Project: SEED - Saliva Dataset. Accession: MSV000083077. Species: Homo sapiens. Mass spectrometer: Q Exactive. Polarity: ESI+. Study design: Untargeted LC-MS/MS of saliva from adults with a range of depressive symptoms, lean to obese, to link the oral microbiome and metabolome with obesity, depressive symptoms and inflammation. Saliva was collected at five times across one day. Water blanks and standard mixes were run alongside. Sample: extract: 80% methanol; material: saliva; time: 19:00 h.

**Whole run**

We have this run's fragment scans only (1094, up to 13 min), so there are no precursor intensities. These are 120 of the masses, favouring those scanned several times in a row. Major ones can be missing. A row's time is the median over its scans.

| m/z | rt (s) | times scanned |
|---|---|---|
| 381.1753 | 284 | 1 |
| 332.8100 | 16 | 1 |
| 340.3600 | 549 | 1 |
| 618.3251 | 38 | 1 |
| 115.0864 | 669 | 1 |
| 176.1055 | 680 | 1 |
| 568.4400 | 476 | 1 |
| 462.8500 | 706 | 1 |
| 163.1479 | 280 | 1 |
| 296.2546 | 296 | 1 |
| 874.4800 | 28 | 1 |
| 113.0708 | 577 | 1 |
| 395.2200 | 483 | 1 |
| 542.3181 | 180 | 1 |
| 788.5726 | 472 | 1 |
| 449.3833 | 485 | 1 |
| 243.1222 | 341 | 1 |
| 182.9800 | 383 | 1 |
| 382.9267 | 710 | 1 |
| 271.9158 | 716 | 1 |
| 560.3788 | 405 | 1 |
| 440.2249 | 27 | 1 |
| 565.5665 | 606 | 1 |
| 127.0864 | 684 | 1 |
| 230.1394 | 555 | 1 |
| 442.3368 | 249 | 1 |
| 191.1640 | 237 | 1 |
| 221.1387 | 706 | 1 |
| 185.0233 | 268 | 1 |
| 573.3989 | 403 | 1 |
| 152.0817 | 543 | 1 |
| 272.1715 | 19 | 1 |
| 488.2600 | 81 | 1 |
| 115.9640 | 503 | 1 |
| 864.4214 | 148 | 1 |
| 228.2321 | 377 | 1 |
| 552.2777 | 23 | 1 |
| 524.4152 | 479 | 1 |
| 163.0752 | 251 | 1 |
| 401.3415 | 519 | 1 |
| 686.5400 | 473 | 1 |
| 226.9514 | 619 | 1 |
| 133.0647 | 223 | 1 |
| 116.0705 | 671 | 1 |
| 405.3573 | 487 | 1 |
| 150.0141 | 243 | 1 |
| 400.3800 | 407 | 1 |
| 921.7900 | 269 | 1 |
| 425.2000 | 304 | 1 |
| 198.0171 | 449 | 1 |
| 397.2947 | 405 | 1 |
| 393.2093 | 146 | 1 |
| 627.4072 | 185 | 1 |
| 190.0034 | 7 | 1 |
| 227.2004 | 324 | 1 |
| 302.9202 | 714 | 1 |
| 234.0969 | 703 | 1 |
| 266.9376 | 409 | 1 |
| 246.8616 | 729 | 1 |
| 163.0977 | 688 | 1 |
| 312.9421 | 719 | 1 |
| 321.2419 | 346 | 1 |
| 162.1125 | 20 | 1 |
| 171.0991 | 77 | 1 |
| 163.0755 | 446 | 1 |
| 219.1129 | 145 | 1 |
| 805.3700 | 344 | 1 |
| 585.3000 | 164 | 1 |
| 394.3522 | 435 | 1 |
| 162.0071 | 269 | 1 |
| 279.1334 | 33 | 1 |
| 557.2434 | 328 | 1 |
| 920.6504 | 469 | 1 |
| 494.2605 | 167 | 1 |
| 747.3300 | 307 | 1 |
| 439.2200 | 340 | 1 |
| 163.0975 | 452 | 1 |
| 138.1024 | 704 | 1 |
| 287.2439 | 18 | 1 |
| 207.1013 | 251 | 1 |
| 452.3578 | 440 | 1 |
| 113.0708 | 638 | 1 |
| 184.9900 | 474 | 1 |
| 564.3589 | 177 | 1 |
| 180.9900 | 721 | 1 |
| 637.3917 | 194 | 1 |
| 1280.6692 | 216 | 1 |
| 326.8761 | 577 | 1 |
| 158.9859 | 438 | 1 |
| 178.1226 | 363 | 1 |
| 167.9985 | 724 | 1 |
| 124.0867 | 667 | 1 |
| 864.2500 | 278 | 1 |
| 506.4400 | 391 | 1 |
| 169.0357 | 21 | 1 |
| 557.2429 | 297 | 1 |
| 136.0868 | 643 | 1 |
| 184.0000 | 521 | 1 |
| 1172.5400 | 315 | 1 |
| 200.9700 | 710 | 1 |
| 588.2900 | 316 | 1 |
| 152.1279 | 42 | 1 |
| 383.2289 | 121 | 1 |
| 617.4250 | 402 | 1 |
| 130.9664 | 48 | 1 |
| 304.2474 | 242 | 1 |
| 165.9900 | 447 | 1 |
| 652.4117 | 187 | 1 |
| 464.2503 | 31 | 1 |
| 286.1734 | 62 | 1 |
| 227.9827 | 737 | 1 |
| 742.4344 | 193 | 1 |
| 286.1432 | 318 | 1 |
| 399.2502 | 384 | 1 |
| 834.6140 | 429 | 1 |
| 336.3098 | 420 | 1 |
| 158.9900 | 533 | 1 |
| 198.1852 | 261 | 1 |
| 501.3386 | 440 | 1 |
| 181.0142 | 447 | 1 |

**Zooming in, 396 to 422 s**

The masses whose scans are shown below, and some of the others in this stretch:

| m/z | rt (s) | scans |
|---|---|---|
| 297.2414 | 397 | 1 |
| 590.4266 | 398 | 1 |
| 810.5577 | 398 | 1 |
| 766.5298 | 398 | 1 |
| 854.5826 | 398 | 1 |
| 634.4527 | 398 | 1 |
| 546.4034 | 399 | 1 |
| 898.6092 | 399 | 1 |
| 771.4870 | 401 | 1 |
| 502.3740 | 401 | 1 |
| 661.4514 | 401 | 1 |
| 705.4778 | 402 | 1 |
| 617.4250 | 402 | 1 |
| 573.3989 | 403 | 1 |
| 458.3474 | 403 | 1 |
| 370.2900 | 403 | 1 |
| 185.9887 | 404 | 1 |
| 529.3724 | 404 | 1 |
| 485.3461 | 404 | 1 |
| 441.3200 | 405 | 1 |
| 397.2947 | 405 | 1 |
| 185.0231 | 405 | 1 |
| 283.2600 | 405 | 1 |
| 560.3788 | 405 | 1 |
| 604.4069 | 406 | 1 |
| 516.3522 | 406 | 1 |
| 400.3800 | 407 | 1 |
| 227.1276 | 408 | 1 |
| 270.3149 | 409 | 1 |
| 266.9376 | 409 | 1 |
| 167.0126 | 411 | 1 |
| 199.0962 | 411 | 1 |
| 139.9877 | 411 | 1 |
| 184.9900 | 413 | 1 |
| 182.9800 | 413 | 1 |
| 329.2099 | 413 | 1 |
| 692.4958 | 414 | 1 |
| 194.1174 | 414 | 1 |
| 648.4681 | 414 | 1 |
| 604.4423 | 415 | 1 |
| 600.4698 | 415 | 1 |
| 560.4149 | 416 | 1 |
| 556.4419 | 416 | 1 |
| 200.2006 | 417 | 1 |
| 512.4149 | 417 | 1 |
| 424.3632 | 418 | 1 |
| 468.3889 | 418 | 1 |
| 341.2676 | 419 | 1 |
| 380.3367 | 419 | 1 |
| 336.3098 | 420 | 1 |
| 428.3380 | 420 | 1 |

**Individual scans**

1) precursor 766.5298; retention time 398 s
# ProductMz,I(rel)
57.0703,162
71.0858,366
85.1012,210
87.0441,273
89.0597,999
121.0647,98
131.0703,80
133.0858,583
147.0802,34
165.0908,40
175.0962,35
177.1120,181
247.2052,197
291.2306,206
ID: [M+NH4]+ of C39H72O13; a weak lead is CCCCCCCCCc1ccc(OCCOCCOCCOCCOCCOCCOCCOCCOCCOCCOCCOCCO)cc1 or something close to it. Class: Phenol ethers.
Candidates for C39H72O13 [M+NH4]+, with the chance of each:
- CCCCCCCCCc1ccc(OCCOCCOCCOCCOCCOCCOCCOCCOCCOCCOCCOCCO)cc1 34%
- CCCCCCC(C)(C)c1ccc(OCCOCCOCCOCCOCCOCCOCCOCCOCCOCCOCCOCCO)cc1 10%
- CCC(C)CCC(CC)c1ccc(OCCOCCOCCOCCOCCOCCOCCOCCOCCOCCOCCOCCO)cc1 6%
- CCCCC(CCCC)c1ccc(OCCOCCOCCOCCOCCOCCOCCOCCOCCOCCOCCOCCO)cc1 3%
- something else 47%
Annotated peaks:
- m/z 57.0703 C4H9+
- m/z 71.0858 C5H11+
- m/z 85.1012 C6H13+
- m/z 87.0441 C4H7O2+
- m/z 89.0597 C4H9O2+
- m/z 121.0647 C8H9O+
- m/z 131.0703 C6H11O3+
- m/z 133.0858 C6H13O3+
- m/z 165.0908 C10H13O2+
- m/z 177.1120 C8H17O4+
- m/z 247.2052 C17H27O+
- m/z 291.2306 C19H31O2+

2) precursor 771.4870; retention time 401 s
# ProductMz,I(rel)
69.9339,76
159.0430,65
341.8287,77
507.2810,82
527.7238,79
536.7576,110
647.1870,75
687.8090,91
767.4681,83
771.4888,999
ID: Comes out with scan 1, and together they fit one molecule, C39H72O13, as [M+NH4]+ there and [M+Na]+ here. The ion is then C39H72NaO13+.

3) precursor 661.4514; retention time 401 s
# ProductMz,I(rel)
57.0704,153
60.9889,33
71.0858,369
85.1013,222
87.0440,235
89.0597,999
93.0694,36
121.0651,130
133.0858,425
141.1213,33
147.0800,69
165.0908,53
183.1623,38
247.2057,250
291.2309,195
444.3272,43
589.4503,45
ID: [M+H]+ of C35H64O11; a weak lead is CCCCCCCCCc1ccc(OCCOCCOCCOCCOCCOCCOCCOCCOCCOCCO)cc1 or something close to it. Class: Phenol ethers.
Candidates for C35H64O11 [M+H]+, with the chance of each:
- CCCCCCCCCc1ccc(OCCOCCOCCOCCOCCOCCOCCOCCOCCOCCO)cc1 33%
- CC(C)CC(C)CC(C)c1ccc(OCCOCCOCCOCCOCCOCCOCCOCCOCCOCCO)cc1 8%
- CC(C)C(C)CC(C)(C)c1ccc(OCCOCCOCCOCCOCCOCCOCCOCCOCCOCCO)cc1 6%
- CCCCCCC(C)(C)c1ccc(OCCOCCOCCOCCOCCOCCOCCOCCOCCOCCO)cc1 4%
- CCCCCCCCCc1ccccc1OCCOCCOCCOCCOCCOCCOCCOCCOCCOCCO 3%
- something else 46%
Annotated peaks:
- m/z 57.0704 C4H9+
- m/z 71.0858 C5H11+
- m/z 85.1013 C6H13+
- m/z 87.0440 C4H7O2+
- m/z 89.0597 C4H9O2+
- m/z 121.0651 C8H9O+
- m/z 133.0858 C6H13O3+
- m/z 147.0800 C10H11O+
- m/z 165.0908 C10H13O2+
- m/z 247.2057 C17H27O+
- m/z 291.2309 C19H31O2+

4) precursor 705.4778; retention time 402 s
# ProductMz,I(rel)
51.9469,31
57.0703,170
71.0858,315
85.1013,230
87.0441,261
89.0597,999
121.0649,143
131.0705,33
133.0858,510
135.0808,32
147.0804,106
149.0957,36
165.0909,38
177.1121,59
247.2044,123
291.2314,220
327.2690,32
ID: [M+H]+ of C37H68O12; a weak lead is CCCCCCCCCc1ccc(OCCOCCOCCOCCOCCOCCOCCOCCOCCOCCOCCO)cc1 or something close to it. Class: Phenol ethers.
Candidates for C37H68O12 [M+H]+, with the chance of each:
- CCCCCCCCCc1ccc(OCCOCCOCCOCCOCCOCCOCCOCCOCCOCCOCCO)cc1 30%
- something else 70%
Annotated peaks:
- m/z 57.0703 C4H9+
- m/z 71.0858 C5H11+
- m/z 85.1013 C6H13+
- m/z 87.0441 C4H7O2+
- m/z 89.0597 C4H9O2+
- m/z 121.0649 C8H9O+
- m/z 133.0858 C6H13O3+
- m/z 147.0804 C10H11O+
- m/z 177.1121 C8H17O4+
- m/z 291.2314 C19H31O2+

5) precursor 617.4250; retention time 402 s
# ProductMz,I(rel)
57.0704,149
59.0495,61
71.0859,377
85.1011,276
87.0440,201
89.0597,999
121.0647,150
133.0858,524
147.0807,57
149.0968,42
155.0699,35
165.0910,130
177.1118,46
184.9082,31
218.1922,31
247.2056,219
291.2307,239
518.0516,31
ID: [M+H]+ of C33H60O10, probably Nonoxynol-9, CCCCCCCCCc1ccc(OCCOCCOCCOCCOCCOCCOCCOCCOCCO)cc1. Class: Phenol ethers.
Candidates for C33H60O10 [M+H]+, with the chance of each:
- Nonoxynol-9, CCCCCCCCCc1ccc(OCCOCCOCCOCCOCCOCCOCCOCCOCCO)cc1 75%
- CCC(C)CC(C)(CC)c1ccc(OCCOCCOCCOCCOCCOCCOCCOCCOCCO)cc1 4%
- something else 21%
Annotated peaks:
- m/z 57.0704 C4H9+ (*CCCC)
- m/z 59.0495 C3H7O+
- m/z 71.0859 C5H11+ (*CCCCC)
- m/z 85.1011 C6H13+ (*CCCCCC)
- m/z 87.0440 C4H7O2+
- m/z 89.0597 C4H9O2+ (*CCOCCO)
- m/z 121.0647 C8H9O+
- m/z 133.0858 C6H13O3+ (*CCOCCOCCO)
- m/z 147.0807 C10H11O+
- m/z 149.0968 C10H13O+
- m/z 165.0910 C10H13O2+
- m/z 177.1118 C8H17O4+ (*CCOCCOCCOCCO)
- m/z 247.2056 C17H27O+ (*CCOc1ccc(CCCCCCCCC)cc1)
- m/z 291.2307 C19H31O2+ (*CCOCCOc1ccc(CCCCCCCCC)cc1)

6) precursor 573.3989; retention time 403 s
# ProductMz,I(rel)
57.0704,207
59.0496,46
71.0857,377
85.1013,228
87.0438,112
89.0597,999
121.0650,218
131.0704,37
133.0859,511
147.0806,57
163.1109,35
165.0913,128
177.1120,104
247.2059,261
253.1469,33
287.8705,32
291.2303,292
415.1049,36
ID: [M+H]+ of C31H56O9; a weak lead is CCCCCCCCCc1ccc(OCCOCCOCCOCCOCCOCCOCCOCCO)cc1 or something close to it. Class: Phenol ethers.
Candidates for C31H56O9 [M+H]+, with the chance of each:
- CCCCCCCCCc1ccc(OCCOCCOCCOCCOCCOCCOCCOCCO)cc1 36%
- CCCCCCC(C)(C)c1ccc(OCCOCCOCCOCCOCCOCCOCCOCCO)cc1 4%
- CCCCC(CCCC)c1ccc(OCCOCCOCCOCCOCCOCCOCCOCCO)cc1 3%
- something else 57%
Annotated peaks:
- m/z 57.0704 C4H9+
- m/z 59.0496 C3H7O+
- m/z 71.0857 C5H11+
- m/z 85.1013 C6H13+
- m/z 87.0438 C4H7O2+
- m/z 121.0650 C8H9O+
- m/z 147.0806 C10H11O+
- m/z 165.0913 C10H13O2+
- m/z 247.2059 C17H27O+

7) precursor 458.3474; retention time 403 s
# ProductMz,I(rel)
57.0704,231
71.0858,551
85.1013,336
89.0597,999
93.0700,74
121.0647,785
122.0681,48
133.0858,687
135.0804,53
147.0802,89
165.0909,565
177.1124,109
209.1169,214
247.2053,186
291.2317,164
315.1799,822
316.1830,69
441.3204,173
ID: C25H48NO6+; most likely C25H44O6 as [M+NH4]+. No structure assigned. Class: Benzene and substituted derivatives.
Candidates for C25H44O6 [M+NH4]+, with the chance of each:
- CCCCCCC(C)(C)c1ccc(OCCOCCOCCOCCOCCO)cc1 28%
- CCCCCCCCCc1ccc(OCCOCCOCCOCCOCCO)cc1 14%
- something else 58%
Annotated peaks:
- m/z 57.0704 C4H9+
- m/z 71.0858 C5H11+
- m/z 85.1013 C6H13+
- m/z 93.0700 C7H9+
- m/z 121.0647 C8H9O+
- m/z 135.0804 C9H11O+
- m/z 147.0802 C10H11O+
- m/z 165.0909 C10H13O2+
- m/z 209.1169 C12H17O3+
- m/z 247.2053 C17H27O+
- m/z 315.1799 C16H27O6+ loss of C9H21N
- m/z 441.3204 C25H45O6+ loss of NH3

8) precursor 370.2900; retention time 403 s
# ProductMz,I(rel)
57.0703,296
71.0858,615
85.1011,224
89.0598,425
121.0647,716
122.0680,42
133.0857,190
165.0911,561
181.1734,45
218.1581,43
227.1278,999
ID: By mass alone: 133.0857 C6H13O3+, 121.0647 C8H9O+, 89.0598 C4H9O2+, 85.1011 C6H13+, 71.0858 C5H11+, 57.0703 C4H9+. Commonly read as 133.0857 (polyethylene glycol unit), 89.0598 (polyethylene glycol unit), though other structures fit. No formula scored well. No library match.

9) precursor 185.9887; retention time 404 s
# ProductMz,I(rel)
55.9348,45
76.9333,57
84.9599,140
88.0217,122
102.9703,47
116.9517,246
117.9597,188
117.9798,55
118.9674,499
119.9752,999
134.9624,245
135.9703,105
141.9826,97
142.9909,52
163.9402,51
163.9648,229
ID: Reads as inorganic or metal-containing ion.

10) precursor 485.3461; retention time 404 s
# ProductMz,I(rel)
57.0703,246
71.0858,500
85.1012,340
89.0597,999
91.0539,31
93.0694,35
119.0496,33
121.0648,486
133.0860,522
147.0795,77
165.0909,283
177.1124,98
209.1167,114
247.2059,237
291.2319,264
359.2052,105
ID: [M+H]+ of C27H48O7; a weak lead is CCCCCCCCCc1ccc(OCCOCCOCCOCCOCCOCCO)cc1 or something close to it. Class: Phenol ethers.
Candidates for C27H48O7 [M+H]+, with the chance of each:
- CCCCCCCCCc1ccc(OCCOCCOCCOCCOCCOCCO)cc1 32%
- CCCCCCC(C)(C)c1ccc(OCCOCCOCCOCCOCCOCCO)cc1 12%
- CCC(C)CCC(CC)c1ccc(OCCOCCOCCOCCOCCOCCO)cc1 4%
- something else 52%
Annotated peaks:
- m/z 57.0703 C4H9+
- m/z 71.0858 C5H11+
- m/z 85.1012 C6H13+
- m/z 121.0648 C8H9O+
- m/z 147.0795 C10H11O+
- m/z 165.0909 C10H13O2+
- m/z 209.1167 C12H17O3+
- m/z 247.2059 C17H27O+
- m/z 291.2319 C19H31O2+ loss of C8H18O5
- m/z 359.2052 C18H31O7+ loss of C9H18

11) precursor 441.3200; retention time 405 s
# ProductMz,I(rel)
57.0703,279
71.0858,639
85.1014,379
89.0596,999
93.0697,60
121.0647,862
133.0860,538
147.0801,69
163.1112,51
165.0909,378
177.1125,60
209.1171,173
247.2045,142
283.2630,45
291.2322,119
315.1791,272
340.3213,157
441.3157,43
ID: Comes out with scan 7, and the two masses fit one molecule, C25H44O6, as [M+NH4]+ there and [M+H]+ here. [M+H]+ of C25H44O6; a weak lead is CCCCCCCCCc1ccc(OCCOCCOCCOCCOCCO)cc1 or something close to it.
Candidates for C25H44O6 [M+H]+, with the chance of each:
- CCCCCCCCCc1ccc(OCCOCCOCCOCCOCCO)cc1 28%
- CCCCCCC(C)(C)c1ccc(OCCOCCOCCOCCOCCO)cc1 14%
- something else 58%
Annotated peaks:
- m/z 57.0703 C4H9+
- m/z 71.0858 C5H11+
- m/z 85.1014 C6H13+
- m/z 93.0697 C7H9+
- m/z 121.0647 C8H9O+
- m/z 147.0801 C10H11O+
- m/z 163.1112 C11H15O+
- m/z 165.0909 C10H13O2+
- m/z 209.1171 C12H17O3+
- m/z 283.2630 C18H35O2+ loss of C7H10O4
- m/z 291.2322 C19H31O2+ loss of C6H14O4
- m/z 315.1791 C16H27O6+ loss of C9H18

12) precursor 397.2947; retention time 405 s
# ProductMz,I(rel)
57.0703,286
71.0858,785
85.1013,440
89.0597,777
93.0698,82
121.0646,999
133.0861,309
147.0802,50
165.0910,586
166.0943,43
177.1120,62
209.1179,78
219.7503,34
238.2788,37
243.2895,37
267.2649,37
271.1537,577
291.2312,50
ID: C23H41O5+; most likely C23H40O5 as [M+H]+. No structure assigned.
Candidates for C23H40O5 [M+H]+, with the chance of each:
- CCCCCCC(C)(C)c1ccc(OCCOCCOCCOCCO)cc1 17%
- nonoxynol 4, CCCCCCCCCc1ccc(OCCOCCOCCOCCO)cc1 15%
- something else 68%
Annotated peaks:
- m/z 57.0703 C4H9+
- m/z 71.0858 C5H11+
- m/z 85.1013 C6H13+
- m/z 93.0698 C7H9+
- m/z 121.0646 C8H9O+
- m/z 147.0802 C10H11O+
- m/z 165.0910 C10H13O2+
- m/z 209.1179 C12H17O3+ loss of C11H24O2
- m/z 271.1537 C14H23O5+ loss of C9H18
- m/z 291.2312 C19H31O2+ loss of C4H10O3

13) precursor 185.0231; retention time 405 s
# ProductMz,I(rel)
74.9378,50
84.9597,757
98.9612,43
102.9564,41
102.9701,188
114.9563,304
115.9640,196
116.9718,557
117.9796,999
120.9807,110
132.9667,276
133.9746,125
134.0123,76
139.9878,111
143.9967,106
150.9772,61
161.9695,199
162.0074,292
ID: Reads as inorganic or metal-containing ion.

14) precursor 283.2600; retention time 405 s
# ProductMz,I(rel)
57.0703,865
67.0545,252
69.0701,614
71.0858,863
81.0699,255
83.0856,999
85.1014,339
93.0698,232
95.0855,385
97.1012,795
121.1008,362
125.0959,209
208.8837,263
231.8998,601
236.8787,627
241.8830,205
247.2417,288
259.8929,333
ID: By mass alone: 83.0856 C6H11+, 81.0699 C6H9+, 71.0858 C5H11+, 69.0701 C5H9+, 67.0545 C5H7+, 57.0703 C4H9+. No formula scored well. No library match.

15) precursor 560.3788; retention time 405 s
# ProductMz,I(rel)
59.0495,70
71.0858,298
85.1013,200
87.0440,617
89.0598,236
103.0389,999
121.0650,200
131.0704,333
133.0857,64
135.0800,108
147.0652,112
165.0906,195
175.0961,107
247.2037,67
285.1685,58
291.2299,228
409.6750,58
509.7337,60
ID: [M+NH4]+ of C29H50O9; a weak lead is CCCCCCCCCc1ccc(OCCOCCOCCOCCOCCOCCOCC(=O)O)cc1 or something close to it.
Candidates for C29H50O9 [M+NH4]+, with the chance of each:
- CCCCCCCCCc1ccc(OCCOCCOCCOCCOCCOCCOCC(=O)O)cc1 36%
- CCC(C)CCC(CC)c1ccc(OCCOCCOCCOCCOCCOCCOCC(=O)O)cc1 8%
- something else 56%
Annotated peaks:
- m/z 59.0495 C3H7O+
- m/z 71.0858 C5H11+
- m/z 85.1013 C6H13+
- m/z 87.0440 C4H7O2+
- m/z 89.0598 C4H9O2+
- m/z 103.0389 C4H7O3+
- m/z 121.0650 C8H9O+
- m/z 131.0704 C6H11O3+
- m/z 133.0857 C6H13O3+
- m/z 135.0800 C9H11O+
- m/z 147.0652 C6H11O4+
- m/z 165.0906 C10H13O2+
- m/z 175.0961 C8H15O4+
- m/z 285.1685 C15H25O5+

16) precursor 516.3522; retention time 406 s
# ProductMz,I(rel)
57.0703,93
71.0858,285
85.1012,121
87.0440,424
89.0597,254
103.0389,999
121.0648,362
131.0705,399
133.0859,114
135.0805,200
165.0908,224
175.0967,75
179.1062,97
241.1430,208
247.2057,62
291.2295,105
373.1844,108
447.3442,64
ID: [M+NH4]+ of C27H46O8; a weak lead is CCCCCCCCCc1ccc(OCCOCCOCCOCCOCCOCC(=O)O)cc1 or something close to it.
Candidates for C27H46O8 [M+NH4]+, with the chance of each:
- CCCCCCCCCc1ccc(OCCOCCOCCOCCOCCOCC(=O)O)cc1 34%
- CCCCCCC(C)(C)c1ccc(OCCOCCOCCOCCOCCOCC(=O)O)cc1 (in silico) 3%
- something else 63%
Annotated peaks:
- m/z 57.0703 C4H9+
- m/z 71.0858 C5H11+
- m/z 85.1012 C6H13+
- m/z 87.0440 C4H7O2+
- m/z 103.0389 C4H7O3+
- m/z 121.0648 C8H9O+
- m/z 131.0705 C6H11O3+
- m/z 135.0805 C9H11O+
- m/z 165.0908 C10H13O2+
- m/z 175.0967 C8H15O4+
- m/z 179.1062 C11H15O2+
- m/z 241.1430 C13H21O4+
- m/z 247.2057 C17H27O+
- m/z 373.1844 C18H29O8+ loss of C9H21N

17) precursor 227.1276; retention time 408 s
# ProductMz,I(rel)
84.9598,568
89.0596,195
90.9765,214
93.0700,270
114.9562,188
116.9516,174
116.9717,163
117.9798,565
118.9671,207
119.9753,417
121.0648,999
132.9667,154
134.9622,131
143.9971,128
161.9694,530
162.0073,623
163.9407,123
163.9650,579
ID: [M+H]+ of C12H18O4; best candidate, uncertain: 2-[2-(2-phenoxyethoxy)ethoxy]ethanol, OCCOCCOCCOc1ccccc1. Much of the strong signal is not assigned to this ion.

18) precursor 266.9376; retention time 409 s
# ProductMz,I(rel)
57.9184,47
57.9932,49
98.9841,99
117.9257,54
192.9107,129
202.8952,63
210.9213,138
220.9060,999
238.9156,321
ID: Reads as inorganic or metal-containing ion.

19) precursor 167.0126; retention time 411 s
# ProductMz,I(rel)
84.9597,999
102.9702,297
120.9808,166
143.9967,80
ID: Reads as inorganic or metal-containing ion.

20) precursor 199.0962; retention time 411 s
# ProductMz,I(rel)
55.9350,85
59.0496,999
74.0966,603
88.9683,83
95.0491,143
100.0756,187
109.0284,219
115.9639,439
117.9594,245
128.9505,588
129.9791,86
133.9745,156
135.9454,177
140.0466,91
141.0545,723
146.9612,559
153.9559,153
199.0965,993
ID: Ion formula C10H15O4+; adduct and structure open. This scan alone may not settle the call.

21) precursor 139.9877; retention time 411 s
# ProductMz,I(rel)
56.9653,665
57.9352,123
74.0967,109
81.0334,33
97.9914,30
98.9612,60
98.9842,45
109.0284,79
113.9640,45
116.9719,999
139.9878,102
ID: Reads as inorganic or metal-containing ion.

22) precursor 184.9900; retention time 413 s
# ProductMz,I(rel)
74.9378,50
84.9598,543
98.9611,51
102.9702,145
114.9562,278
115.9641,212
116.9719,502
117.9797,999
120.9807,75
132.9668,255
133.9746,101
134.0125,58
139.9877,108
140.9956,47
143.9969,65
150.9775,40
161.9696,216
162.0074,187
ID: Reads as inorganic or metal-containing ion.

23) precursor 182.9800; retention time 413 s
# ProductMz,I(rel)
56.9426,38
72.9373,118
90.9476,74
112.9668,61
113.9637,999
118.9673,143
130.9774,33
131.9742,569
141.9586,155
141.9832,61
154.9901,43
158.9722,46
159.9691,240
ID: Reads as inorganic or metal-containing ion.

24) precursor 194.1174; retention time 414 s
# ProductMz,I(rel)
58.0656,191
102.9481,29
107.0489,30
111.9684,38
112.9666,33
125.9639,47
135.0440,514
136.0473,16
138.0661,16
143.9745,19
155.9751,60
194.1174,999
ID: Ion formula C11H16NO2+; adduct and structure open. This scan alone may not settle the call.
Annotated peaks:
- m/z 58.0656 C3H8N+ loss of C8H8O2
- m/z 107.0489 C7H7O+ loss of C4H9NO
- m/z 135.0440 C8H7O2+ loss of C3H9N
- m/z 194.1174 precursor

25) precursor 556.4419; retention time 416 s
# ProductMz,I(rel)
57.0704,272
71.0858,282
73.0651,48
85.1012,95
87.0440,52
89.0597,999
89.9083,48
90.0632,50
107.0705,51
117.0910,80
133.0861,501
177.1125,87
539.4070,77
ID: [M+NH4]+ of C28H58O9; probably Octaethylene glycol monododecyl ether, CCCCCCCCCCCCOCCOCCOCCOCCOCCOCCOCCOCCO or a near isomer. Class: Organooxygen compounds.
Annotated peaks:
- m/z 57.0704 C4H9+
- m/z 71.0858 C5H11+
- m/z 73.0651 C4H9O+
- m/z 85.1012 C6H13+
- m/z 87.0440 C4H7O2+
- m/z 89.0597 C4H9O2+
- m/z 107.0705 C4H11O3+
- m/z 117.0910 C6H13O2+
- m/z 133.0861 C6H13O3+
- m/z 177.1125 C8H17O4+

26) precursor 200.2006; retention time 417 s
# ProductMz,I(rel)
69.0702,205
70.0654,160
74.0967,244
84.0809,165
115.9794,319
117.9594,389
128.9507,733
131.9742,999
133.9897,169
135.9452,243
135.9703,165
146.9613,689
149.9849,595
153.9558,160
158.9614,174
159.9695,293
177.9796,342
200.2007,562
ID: Ion formula probably C12H26NO+. This spectrum alone may not be enough to confirm it. Much of the strong signal is not assigned to this ion.

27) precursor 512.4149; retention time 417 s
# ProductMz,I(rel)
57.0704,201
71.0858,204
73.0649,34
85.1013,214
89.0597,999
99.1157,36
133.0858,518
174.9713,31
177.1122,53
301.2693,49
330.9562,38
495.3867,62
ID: [M+NH4]+ of C26H54O8; a weak lead is Dodecylheptaglycol, CCCCCCCCCCCCOCCOCCOCCOCCOCCOCCOCCO or something close to it. Class: Organooxygen compounds.
Annotated peaks:
- m/z 57.0704 C4H9+
- m/z 71.0858 C5H11+
- m/z 85.1013 C6H13+
- m/z 89.0597 C4H9O2+
- m/z 133.0858 C6H13O3+
- m/z 177.1122 C8H17O4+

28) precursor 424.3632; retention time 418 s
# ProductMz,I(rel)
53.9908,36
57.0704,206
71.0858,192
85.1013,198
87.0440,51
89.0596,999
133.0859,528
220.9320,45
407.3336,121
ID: [M+NH4]+ of C22H46O6; a weak lead is Laureth-5, CCCCCCCCCCCCOCCOCCOCCOCCOCCO or something close to it. Class: Organooxygen compounds.
Annotated peaks:
- m/z 57.0704 C4H9+
- m/z 71.0858 C5H11+
- m/z 85.1013 C6H13+
- m/z 87.0440 C4H7O2+

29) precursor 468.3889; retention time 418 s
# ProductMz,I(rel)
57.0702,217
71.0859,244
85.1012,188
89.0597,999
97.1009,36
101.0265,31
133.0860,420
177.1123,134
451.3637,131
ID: [M+NH4]+ of C24H50O7; a weak lead is Hexaethylene glycol monododecyl ether, CCCCCCCCCCCCOCCOCCOCCOCCOCCOCCO or something close to it. Class: Organooxygen compounds.
Annotated peaks:
- m/z 57.0702 C4H9+
- m/z 71.0859 C5H11+
- m/z 85.1012 C6H13+
- m/z 451.3637 C24H51O7+ loss of NH3

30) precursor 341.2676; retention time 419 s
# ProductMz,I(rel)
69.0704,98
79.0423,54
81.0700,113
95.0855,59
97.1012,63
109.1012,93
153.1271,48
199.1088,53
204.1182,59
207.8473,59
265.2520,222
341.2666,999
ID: [M+Na]+ of C18H38O4; a weak lead is Triethylene Glycol Monododecyl Ether, CCCCCCCCCCCCOCCOCCOCCO or something close to it. Another ion of the same compound would help confirm this.
Annotated peaks:
- m/z 69.0704 C5H9+
- m/z 81.0700 C6H9+
- m/z 95.0855 C7H11+
- m/z 97.1012 C7H13+
- m/z 109.1012 C8H13+
- m/z 153.1271 C10H17O+
- m/z 265.2520 C18H33O+
- m/z 341.2666 precursor

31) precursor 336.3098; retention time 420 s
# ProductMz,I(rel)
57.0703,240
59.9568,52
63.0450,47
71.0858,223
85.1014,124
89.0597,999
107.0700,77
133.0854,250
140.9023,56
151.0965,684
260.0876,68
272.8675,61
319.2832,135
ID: [M+NH4]+ of C18H38O4; a weak lead is Triethylene Glycol Monododecyl Ether, CCCCCCCCCCCCOCCOCCOCCO or something close to it. Class: Organooxygen compounds.
Annotated peaks:
- m/z 57.0703 C4H9+
- m/z 63.0450 C2H7O2+
- m/z 71.0858 C5H11+
- m/z 85.1014 C6H13+
- m/z 107.0700 C4H11O3+
- m/z 151.0965 C6H15O4+ loss of C12H27N
- m/z 319.2832 C18H39O4+ loss of NH3

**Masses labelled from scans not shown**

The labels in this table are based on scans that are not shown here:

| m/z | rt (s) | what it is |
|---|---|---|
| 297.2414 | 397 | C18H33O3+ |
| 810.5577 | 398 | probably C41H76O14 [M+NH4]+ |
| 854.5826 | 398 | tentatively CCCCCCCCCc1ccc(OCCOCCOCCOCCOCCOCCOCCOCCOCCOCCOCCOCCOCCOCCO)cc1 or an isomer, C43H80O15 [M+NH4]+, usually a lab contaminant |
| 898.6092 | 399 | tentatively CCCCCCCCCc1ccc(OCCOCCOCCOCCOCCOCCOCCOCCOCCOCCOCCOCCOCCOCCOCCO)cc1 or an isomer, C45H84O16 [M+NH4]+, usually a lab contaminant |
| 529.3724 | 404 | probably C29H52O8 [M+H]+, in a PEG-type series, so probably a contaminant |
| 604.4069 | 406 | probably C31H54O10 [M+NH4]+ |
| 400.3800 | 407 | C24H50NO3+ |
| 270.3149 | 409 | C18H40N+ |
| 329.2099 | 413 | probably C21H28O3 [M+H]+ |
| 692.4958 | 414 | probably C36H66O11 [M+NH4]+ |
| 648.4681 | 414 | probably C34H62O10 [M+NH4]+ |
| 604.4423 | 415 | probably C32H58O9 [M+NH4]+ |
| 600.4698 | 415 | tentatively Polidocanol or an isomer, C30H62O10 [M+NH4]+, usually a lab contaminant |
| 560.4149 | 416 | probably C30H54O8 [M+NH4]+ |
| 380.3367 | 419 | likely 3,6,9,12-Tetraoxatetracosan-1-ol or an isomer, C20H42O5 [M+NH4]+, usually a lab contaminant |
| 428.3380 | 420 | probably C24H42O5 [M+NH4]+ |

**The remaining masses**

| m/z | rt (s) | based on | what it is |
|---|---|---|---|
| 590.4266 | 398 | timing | probably [M+NH4]+ of the molecule that gives 573.3989 (tentatively CCCCCCCCCc1ccc(OCCOCCOCCOCCOCCOCCOCCOCCO)cc1 or an isomer), usually a lab contaminant |
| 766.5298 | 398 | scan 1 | tentatively CCCCCCCCCc1ccc(OCCOCCOCCOCCOCCOCCOCCOCCOCCOCCOCCOCCO)cc1 or an isomer, C39H72O13 [M+NH4]+, usually a lab contaminant |
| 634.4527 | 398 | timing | probably [M+NH4]+ of the molecule that gives 617.4250 (likely Nonoxynol-9), usually a lab contaminant |
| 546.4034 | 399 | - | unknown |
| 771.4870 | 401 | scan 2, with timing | probably [M+Na]+ of the molecule that gives 766.5298 (C39H72O13), usually a lab contaminant |
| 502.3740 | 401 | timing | probably [M+NH4]+ of the molecule that gives 485.3461 (tentatively CCCCCCCCCc1ccc(OCCOCCOCCOCCOCCOCCO)cc1 or an isomer), usually a lab contaminant |
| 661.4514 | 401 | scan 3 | tentatively CCCCCCCCCc1ccc(OCCOCCOCCOCCOCCOCCOCCOCCOCCOCCO)cc1 or an isomer, C35H64O11 [M+H]+, usually a lab contaminant |
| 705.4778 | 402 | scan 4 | tentatively CCCCCCCCCc1ccc(OCCOCCOCCOCCOCCOCCOCCOCCOCCOCCOCCO)cc1 or an isomer, C37H68O12 [M+H]+, usually a lab contaminant |
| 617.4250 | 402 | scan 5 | likely Nonoxynol-9, C33H60O10 [M+H]+, usually a lab contaminant |
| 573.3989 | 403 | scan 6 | tentatively CCCCCCCCCc1ccc(OCCOCCOCCOCCOCCOCCOCCOCCO)cc1 or an isomer, C31H56O9 [M+H]+, usually a lab contaminant |
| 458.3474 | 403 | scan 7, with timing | probably [M+NH4]+ of the molecule that gives 441.3200 (tentatively CCCCCCCCCc1ccc(OCCOCCOCCOCCOCCO)cc1 or an isomer), usually a lab contaminant |
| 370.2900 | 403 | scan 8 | unknown |
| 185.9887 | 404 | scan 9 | probably an inorganic or metal-containing ion |
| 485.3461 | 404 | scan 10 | tentatively CCCCCCCCCc1ccc(OCCOCCOCCOCCOCCOCCO)cc1 or an isomer, C27H48O7 [M+H]+, usually a lab contaminant |
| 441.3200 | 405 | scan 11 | tentatively CCCCCCCCCc1ccc(OCCOCCOCCOCCOCCO)cc1 or an isomer, C25H44O6 [M+H]+, usually a lab contaminant |
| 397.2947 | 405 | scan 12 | probably C23H40O5 [M+H]+, in a PEG-type series, so probably a contaminant |
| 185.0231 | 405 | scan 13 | probably an inorganic or metal-containing ion |
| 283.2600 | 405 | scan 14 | unknown |
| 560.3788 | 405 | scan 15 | tentatively CCCCCCCCCc1ccc(OCCOCCOCCOCCOCCOCCOCC(=O)O)cc1 or an isomer, C29H50O9 [M+NH4]+, usually a lab contaminant |
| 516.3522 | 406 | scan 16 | tentatively CCCCCCCCCc1ccc(OCCOCCOCCOCCOCCOCC(=O)O)cc1 or an isomer, C27H46O8 [M+NH4]+, usually a lab contaminant |
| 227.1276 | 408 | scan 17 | tentatively 2-[2-(2-phenoxyethoxy)ethoxy]ethanol, C12H18O4 [M+H]+ (the spectrum may be mixed), usually a lab contaminant |
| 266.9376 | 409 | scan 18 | probably an inorganic or metal-containing ion |
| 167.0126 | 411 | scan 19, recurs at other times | probably an inorganic or metal-containing ion (perhaps background, or a peak's tail) |
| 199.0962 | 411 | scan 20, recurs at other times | probably C10H15O4+ (perhaps background, or a peak's tail) |
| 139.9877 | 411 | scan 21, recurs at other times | probably an inorganic or metal-containing ion (perhaps background, or a peak's tail) |
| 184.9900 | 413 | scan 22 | probably an inorganic or metal-containing ion |
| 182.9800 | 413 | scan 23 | probably an inorganic or metal-containing ion |
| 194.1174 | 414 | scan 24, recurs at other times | probably C11H16NO2+ (perhaps background, or a peak's tail) |
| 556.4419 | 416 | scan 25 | likely Octaethylene glycol monododecyl ether or an isomer, C28H58O9 [M+NH4]+, usually a lab contaminant |
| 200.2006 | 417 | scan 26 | tentatively C12H26NO+ (the spectrum may be mixed) |
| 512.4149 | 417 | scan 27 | tentatively Dodecylheptaglycol or an isomer, C26H54O8 [M+NH4]+, usually a lab contaminant |
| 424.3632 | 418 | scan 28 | tentatively Laureth-5 or an isomer, C22H46O6 [M+NH4]+, usually a lab contaminant |
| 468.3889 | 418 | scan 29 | tentatively Hexaethylene glycol monododecyl ether or an isomer, C24H50O7 [M+NH4]+, usually a lab contaminant |
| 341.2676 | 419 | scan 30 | tentatively Triethylene Glycol Monododecyl Ether or an isomer, C18H38O4 [M+Na]+, usually a lab contaminant |
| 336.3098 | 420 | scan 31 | tentatively Triethylene Glycol Monododecyl Ether or an isomer, C18H38O4 [M+NH4]+, usually a lab contaminant |

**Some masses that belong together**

- At 398 s, 2 masses probably come from one molecule, tentatively CCCCCCCCCc1ccc(OCCOCCOCCOCCOCCOCCOCCOCCOCCOCCOCCOCCO)cc1 or an isomer (C39H72O13), usually a lab contaminant: 766.5298 [M+NH4]+ and 771.4870 [M+Na]+.
- At 402 s, 2 masses probably come from one molecule, likely Nonoxynol-9 (C33H60O10), usually a lab contaminant: 617.4250 [M+H]+ and 634.4527 [M+NH4]+.
- At 403 s, 2 masses probably come from one molecule, tentatively CCCCCCCCCc1ccc(OCCOCCOCCOCCOCCOCCOCCOCCO)cc1 or an isomer (C31H56O9), usually a lab contaminant: 573.3989 [M+H]+ and 590.4266 [M+NH4]+.
- At 404 s, 2 masses probably come from one molecule, tentatively CCCCCCCCCc1ccc(OCCOCCOCCOCCOCCOCCO)cc1 or an isomer (C27H48O7), usually a lab contaminant: 485.3461 [M+H]+ and 502.3740 [M+NH4]+.
- At 405 s, 2 masses probably come from one molecule, tentatively CCCCCCCCCc1ccc(OCCOCCOCCOCCOCCO)cc1 or an isomer (C25H44O6), usually a lab contaminant: 441.3200 [M+H]+ and 458.3474 [M+NH4]+.